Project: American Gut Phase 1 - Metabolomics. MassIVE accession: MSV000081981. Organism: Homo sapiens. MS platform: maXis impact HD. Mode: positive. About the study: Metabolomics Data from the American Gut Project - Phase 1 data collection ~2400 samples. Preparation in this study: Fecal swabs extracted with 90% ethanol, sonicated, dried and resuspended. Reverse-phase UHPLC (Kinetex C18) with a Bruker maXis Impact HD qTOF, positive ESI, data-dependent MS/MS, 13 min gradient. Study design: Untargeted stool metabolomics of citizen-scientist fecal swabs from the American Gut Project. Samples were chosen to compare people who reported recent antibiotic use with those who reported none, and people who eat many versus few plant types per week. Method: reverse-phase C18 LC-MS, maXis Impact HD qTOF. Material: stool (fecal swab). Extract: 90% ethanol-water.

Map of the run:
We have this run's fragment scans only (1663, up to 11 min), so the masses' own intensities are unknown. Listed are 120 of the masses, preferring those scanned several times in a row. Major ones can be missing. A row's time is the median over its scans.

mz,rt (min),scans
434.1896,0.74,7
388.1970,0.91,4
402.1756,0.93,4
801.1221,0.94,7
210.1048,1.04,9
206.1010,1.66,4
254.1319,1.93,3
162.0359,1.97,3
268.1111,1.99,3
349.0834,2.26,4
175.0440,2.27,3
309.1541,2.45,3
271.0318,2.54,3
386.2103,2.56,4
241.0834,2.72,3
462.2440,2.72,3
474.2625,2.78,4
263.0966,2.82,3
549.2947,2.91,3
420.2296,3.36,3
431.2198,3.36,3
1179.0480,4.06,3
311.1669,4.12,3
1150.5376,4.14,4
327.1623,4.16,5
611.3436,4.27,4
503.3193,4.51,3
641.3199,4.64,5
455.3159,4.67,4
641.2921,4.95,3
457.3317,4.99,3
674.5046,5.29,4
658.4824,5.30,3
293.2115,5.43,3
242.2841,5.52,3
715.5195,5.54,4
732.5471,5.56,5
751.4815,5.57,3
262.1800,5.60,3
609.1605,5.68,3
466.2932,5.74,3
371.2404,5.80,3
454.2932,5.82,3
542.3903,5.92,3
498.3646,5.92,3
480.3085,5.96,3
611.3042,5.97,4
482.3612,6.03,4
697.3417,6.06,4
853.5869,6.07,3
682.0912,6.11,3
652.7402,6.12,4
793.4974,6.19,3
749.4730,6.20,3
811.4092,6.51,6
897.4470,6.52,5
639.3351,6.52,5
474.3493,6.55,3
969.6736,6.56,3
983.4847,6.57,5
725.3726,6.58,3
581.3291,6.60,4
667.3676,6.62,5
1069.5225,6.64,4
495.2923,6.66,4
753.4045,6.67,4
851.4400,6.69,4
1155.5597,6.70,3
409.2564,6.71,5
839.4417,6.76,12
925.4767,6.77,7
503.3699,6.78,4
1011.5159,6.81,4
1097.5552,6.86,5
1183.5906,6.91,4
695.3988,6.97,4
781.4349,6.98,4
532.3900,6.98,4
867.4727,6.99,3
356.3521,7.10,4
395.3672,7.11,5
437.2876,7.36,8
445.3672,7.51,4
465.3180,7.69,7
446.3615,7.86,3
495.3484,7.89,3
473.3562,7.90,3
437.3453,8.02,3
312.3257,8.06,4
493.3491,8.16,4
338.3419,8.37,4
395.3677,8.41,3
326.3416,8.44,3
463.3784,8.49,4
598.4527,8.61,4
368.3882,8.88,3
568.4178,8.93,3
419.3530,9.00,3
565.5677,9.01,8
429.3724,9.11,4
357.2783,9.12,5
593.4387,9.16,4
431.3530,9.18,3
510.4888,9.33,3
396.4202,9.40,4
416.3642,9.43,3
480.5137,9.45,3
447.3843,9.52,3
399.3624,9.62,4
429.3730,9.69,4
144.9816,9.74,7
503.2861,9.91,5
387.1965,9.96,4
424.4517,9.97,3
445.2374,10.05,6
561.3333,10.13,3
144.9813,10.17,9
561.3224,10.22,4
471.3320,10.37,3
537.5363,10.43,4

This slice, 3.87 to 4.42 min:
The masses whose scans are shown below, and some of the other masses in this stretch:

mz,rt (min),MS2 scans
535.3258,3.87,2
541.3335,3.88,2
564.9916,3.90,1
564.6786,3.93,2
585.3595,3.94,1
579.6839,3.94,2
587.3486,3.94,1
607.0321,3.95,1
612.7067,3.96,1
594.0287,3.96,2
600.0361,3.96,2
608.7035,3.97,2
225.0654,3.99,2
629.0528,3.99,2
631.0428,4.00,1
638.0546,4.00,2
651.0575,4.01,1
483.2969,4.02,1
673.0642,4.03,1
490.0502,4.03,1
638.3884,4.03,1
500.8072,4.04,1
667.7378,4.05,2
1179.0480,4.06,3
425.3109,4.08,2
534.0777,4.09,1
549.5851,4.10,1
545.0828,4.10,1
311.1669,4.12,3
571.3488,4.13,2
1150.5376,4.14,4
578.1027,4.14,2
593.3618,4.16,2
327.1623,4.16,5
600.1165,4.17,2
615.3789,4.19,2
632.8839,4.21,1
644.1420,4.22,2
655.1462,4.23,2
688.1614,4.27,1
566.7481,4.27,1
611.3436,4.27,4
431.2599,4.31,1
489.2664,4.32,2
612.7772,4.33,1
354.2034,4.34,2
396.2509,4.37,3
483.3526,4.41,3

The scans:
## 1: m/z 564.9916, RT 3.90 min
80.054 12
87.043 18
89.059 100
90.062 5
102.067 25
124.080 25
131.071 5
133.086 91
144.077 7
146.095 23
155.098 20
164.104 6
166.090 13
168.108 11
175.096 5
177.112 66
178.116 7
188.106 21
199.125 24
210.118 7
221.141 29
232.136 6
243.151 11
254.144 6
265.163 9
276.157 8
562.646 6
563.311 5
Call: Small ions: 131.071 C6H11O3+, 89.059 C4H9O2+, 87.043 C4H7O2+.

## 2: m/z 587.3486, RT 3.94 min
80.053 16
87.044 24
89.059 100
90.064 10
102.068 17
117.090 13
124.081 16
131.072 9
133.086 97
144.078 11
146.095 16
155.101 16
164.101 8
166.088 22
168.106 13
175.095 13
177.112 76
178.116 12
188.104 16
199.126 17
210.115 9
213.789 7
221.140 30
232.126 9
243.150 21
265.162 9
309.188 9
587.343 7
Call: Small ions: 89.059 C4H9O2+, 87.044 C4H7O2+.

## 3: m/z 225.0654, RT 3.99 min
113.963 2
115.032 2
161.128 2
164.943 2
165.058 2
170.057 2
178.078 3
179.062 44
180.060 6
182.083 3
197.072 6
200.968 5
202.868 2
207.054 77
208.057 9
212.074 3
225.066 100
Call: Level 2: phenazine-1-carboxylic acid | C13H8N2O2 | [M+H]+ | O=C(O)c1cccc2nc3ccccc3nc12.
Annotated peaks:
- 197.072: C12H9N2O+ loss of CO
- 207.054: C13H7N2O+ loss of H2O
- 225.066: precursor

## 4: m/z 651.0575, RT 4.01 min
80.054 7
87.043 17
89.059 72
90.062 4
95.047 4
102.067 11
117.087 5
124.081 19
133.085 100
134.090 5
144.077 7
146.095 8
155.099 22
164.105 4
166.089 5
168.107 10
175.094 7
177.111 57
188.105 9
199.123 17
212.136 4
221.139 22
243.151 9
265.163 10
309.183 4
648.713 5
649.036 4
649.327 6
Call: Formula C24H18BrF3N8O6 ([M+H]+), rings plus double bonds: 18. No structure assigned.
Annotated peaks:
- 87.043: C4H7O2+
- 102.067: C3H8N3O+
- 144.077: C5H10N3O2+
- 146.095: C10H12N+

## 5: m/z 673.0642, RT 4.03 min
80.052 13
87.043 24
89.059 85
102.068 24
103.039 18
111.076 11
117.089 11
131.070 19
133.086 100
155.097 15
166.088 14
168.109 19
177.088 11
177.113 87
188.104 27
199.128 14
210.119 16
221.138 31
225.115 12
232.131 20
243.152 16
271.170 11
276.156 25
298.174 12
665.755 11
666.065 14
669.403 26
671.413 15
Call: Small ions: 131.070 C6H11O3+, 103.039 C4H7O3+, 89.059 C4H9O2+, 87.043 C4H7O2+.

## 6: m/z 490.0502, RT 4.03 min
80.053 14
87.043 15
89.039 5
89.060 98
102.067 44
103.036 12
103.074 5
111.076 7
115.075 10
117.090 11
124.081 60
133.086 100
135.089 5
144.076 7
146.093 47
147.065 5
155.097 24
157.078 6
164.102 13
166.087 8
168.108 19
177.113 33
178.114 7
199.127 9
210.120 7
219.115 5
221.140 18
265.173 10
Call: Small ions: 166.087 C9H12NO2+, 89.060 C4H9O2+, 89.039 C7H5+, 87.043 C4H7O2+.

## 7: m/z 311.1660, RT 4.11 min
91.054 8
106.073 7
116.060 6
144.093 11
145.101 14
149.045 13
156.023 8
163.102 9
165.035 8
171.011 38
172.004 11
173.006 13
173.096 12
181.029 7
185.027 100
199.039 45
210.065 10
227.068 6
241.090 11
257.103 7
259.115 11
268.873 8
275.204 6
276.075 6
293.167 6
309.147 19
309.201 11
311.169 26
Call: Tentative composition C17H27O3S+. A better scan would help confirm this. Estimated probability 0.75.
Annotated peaks:
- 91.054: C7H7+
- 144.093: C11H12+•
- 145.101: C11H13+
- 171.011: C7H7O3S+
- 173.096: C12H13O+
- 185.027: C8H9O3S+
- 259.115: C16H19OS+
- 311.169: precursor

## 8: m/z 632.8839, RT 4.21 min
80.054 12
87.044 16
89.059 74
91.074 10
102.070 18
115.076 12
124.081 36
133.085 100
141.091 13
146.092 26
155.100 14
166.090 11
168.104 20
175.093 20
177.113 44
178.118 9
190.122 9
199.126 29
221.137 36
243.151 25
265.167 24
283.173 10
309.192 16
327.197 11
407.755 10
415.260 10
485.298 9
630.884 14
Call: Small ions: 141.091 C8H13O2+, 89.059 C4H9O2+, 87.044 C4H7O2+.

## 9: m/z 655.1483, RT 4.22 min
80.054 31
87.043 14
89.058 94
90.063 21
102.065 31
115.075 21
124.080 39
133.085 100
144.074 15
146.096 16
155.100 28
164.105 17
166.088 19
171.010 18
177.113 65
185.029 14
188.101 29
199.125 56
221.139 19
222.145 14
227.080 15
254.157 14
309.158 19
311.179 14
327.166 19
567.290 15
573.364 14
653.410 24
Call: Small ions: 146.096 C10H12N+, 115.075 C6H11O2+, 102.065 C3H8N3O+.

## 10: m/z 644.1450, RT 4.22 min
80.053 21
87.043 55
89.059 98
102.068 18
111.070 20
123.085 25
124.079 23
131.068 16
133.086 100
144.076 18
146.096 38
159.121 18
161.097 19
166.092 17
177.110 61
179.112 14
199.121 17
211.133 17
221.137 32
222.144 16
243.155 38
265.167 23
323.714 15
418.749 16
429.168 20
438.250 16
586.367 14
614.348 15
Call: Small ions: 146.096 C10H12N+, 144.076 C5H10N3O2+, 89.059 C4H9O2+, 87.043 C4H7O2+.

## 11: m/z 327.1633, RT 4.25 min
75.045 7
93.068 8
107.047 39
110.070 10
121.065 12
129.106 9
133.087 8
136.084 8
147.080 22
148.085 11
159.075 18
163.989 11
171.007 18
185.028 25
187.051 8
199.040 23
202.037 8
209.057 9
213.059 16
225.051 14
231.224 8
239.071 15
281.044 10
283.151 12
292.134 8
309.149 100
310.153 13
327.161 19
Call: Tentative composition C17H27O4S+. A better scan would help confirm this.

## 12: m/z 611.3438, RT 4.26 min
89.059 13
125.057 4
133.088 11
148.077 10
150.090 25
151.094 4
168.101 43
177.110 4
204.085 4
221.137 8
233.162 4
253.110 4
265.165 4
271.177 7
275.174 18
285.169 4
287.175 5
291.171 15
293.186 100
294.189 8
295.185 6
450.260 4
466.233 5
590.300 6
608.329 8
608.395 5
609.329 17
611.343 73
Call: C33H47N4O7+; most likely C33H46N4O7 as [M+H]+. No structure assigned. Estimated probability 0.78.
Annotated peaks:
- 150.090: C9H12NO+
- 168.101: C9H14NO2+
- 204.085: C8H14NO5+
- 271.177: C12H23N4O3+
- 275.174: C16H23N2O2+
- 285.169: C15H25O5+
- 287.175: C17H23N2O2+
- 291.171: C16H23N2O3+
- 293.186: C16H25N2O3+
- 295.185: C12H27N2O6+
- 466.233: C26H32N3O5+
- 611.343: precursor

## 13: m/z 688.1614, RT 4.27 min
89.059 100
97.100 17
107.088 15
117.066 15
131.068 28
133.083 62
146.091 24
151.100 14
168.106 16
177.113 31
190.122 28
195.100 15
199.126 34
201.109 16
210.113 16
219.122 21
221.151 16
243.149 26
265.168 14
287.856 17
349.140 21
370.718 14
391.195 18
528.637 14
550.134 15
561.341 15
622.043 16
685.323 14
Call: Small ions: 146.091 C5H12N3O2+, 89.059 C4H9O2+.

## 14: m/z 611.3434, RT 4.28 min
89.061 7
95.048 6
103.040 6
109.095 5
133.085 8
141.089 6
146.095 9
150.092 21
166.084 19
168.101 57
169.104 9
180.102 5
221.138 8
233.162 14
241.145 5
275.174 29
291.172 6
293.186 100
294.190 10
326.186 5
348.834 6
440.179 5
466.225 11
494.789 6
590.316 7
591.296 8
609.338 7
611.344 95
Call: C33H47N4O7+; most likely C33H46N4O7 as [M+H]+. No structure assigned. A better scan would help confirm this. Estimated probability 0.74.
Annotated peaks:
- 95.048: C6H7O+
- 103.040: C4H7O3+
- 146.095: C10H12N+
- 150.092: C9H12NO+
- 168.101: C9H14NO2+
- 180.102: C10H14NO2+
- 241.145: C14H17N4+
- 275.174: C16H23N2O2+
- 293.186: C16H25N2O3+
- 326.186: C19H24N3O2+
- 440.179: C23H26N3O6+
- 466.225: C30H30N2O3+•
- 611.344: precursor

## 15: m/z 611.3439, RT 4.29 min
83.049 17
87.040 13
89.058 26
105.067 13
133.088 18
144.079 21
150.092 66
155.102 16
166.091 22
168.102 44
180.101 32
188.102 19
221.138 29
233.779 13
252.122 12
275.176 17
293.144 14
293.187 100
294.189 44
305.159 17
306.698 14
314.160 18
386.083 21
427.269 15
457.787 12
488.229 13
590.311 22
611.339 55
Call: C33H47N4O7+; most likely C33H46N4O7 as [M+H]+. No structure assigned. A better scan would help confirm this. Estimated probability 0.77.
Annotated peaks:
- 83.049: C5H7O+
- 150.092: C9H12NO+
- 168.102: C9H14NO2+
- 180.101: C10H14NO2+
- 188.102: C7H14N3O3+
- 252.122: C13H18NO4+
- 275.176: C16H23N2O2+
- 293.144: C10H21N4O6+
- 293.187: C19H23N3+•
- 314.160: C15H24NO6+
- 386.083: C17H14N4O7+•
- 611.339: precursor

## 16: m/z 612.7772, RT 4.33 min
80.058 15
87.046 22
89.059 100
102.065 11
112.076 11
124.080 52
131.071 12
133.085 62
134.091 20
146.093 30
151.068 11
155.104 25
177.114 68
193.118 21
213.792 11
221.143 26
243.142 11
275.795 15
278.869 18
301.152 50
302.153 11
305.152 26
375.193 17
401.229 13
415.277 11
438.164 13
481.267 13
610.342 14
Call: Small ions: 131.071 C6H11O3+, 102.065 C3H8N3O+, 89.059 C4H9O2+.

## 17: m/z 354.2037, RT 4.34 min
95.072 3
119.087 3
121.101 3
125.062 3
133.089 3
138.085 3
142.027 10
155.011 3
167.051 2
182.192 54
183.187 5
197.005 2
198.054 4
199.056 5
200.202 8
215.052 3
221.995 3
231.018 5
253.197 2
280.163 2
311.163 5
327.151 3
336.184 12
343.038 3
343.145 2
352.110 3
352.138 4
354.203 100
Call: Tentative composition C15H33NO6P+.

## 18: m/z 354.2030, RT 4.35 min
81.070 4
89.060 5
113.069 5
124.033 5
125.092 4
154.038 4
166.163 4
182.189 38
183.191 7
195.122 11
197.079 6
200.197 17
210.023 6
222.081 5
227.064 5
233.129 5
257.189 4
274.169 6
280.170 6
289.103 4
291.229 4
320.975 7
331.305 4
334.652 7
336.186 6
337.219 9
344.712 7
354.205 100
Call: Small ions: 89.060 C4H9O2+, 81.070 C6H9+.

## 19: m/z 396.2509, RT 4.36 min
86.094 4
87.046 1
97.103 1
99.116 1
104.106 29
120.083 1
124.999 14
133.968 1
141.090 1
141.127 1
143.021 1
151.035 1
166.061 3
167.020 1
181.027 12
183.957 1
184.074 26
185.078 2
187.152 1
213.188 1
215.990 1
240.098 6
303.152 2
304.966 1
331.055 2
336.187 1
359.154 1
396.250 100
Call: Tentatively the lipid LPC O-10:1 (C18H38NO6P, [M+H]+). Estimated probability 0.68.
Annotated peaks:
- 104.106: C5H14NO+
- 124.999: C2H6O4P+
- 181.027: C5H10O5P+
- 184.074: C5H15NO4P+
- 240.098: C8H19NO5P+
- 396.250: precursor

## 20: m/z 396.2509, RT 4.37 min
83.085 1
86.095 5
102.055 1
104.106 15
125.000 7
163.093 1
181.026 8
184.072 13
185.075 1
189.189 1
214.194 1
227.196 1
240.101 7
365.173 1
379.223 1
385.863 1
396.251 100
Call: Tentatively the lipid LPC O-10:1 (C18H38NO6P, [M+H]+). Estimated probability 0.70.
Annotated peaks:
- 83.085: C6H11+
- 86.095: C5H12N+
- 104.106: C5H14NO+
- 125.000: C2H6O4P+
- 181.026: C5H10O5P+
- 184.072: C5H15NO4P+
- 379.223: C18H36O6P+ loss of NH3
- 396.251: precursor

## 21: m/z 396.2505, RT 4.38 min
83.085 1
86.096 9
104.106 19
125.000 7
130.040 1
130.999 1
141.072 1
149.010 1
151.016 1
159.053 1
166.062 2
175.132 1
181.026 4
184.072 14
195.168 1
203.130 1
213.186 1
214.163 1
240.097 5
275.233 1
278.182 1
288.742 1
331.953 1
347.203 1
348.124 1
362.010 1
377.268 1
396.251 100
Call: Tentative composition C18H39NO6P+. Estimated probability 0.65.
Annotated peaks:
- 83.085: C6H11+
- 86.096: C5H12N+
- 104.106: C5H14NO+
- 125.000: C2H6O4P+
- 166.062: C5H13NO3P+
- 181.026: C5H10O5P+
- 184.072: C5H15NO4P+
- 396.251: precursor

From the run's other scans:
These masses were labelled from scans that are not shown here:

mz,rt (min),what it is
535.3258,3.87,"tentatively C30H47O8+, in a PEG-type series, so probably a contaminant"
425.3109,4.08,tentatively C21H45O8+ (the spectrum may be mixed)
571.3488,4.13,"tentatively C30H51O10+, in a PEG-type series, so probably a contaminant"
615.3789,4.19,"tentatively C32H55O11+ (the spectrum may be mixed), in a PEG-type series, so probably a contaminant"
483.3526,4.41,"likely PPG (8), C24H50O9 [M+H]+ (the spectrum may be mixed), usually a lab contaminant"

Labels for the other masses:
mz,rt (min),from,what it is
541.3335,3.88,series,"likely an ethoxylated polymer, in a series 44.026 Da apart in neutral mass"
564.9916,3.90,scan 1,unlabelled
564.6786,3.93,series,"likely an ethoxylated polymer, in a series 44.026 Da apart in neutral mass"
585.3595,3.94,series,"likely an ethoxylated polymer, in a series 44.026 Da apart in neutral mass"
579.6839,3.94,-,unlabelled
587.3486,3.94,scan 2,unlabelled
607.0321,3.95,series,"likely an ethoxylated polymer, in a series 44.026 Da apart in neutral mass"
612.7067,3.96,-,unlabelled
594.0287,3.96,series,"likely an ethoxylated polymer, in a series 44.026 Da apart in neutral mass"
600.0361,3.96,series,"likely an ethoxylated polymer, in a series 44.026 Da apart in neutral mass"
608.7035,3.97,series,"likely an ethoxylated polymer, in a series 44.026 Da apart in neutral mass"
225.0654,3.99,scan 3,"putatively phenazine-1-carboxylic acid, C13H8N2O2 [M+H]+"
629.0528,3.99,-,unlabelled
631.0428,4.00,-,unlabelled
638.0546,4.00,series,"likely an ethoxylated polymer, in a series 44.026 Da apart in neutral mass"
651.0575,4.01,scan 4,probably C24H18BrF3N8O6 [M+H]+
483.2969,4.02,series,"likely an ethoxylated polymer, in a series 44.026 Da apart in neutral mass"
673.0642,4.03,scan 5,unlabelled
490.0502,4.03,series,"likely an ethoxylated polymer, in a series 44.026 Da apart in neutral mass"
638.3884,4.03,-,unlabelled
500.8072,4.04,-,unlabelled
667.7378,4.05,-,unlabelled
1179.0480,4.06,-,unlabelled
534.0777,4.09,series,"likely an ethoxylated polymer, in a series 44.026 Da apart in neutral mass"
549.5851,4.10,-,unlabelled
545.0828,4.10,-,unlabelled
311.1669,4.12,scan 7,tentatively C17H27O3S+
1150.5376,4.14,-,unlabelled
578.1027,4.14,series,"likely an ethoxylated polymer, in a series 44.026 Da apart in neutral mass"
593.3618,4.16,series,"likely an ethoxylated polymer, in a series 44.026 Da apart in neutral mass"
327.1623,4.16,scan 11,tentatively C17H27O4S+
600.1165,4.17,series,"likely an ethoxylated polymer, in a series 44.026 Da apart in neutral mass"
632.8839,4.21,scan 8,unlabelled
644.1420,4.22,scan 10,unlabelled
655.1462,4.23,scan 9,unlabelled
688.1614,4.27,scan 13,unlabelled
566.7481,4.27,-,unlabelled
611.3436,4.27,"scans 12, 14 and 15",probably C33H46N4O7 [M+H]+
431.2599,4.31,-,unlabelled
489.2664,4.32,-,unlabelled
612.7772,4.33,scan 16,unlabelled
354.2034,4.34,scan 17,tentatively C15H33NO6P+
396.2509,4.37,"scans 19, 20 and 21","tentatively LPC O-10:1, C18H38NO6P [M+H]+"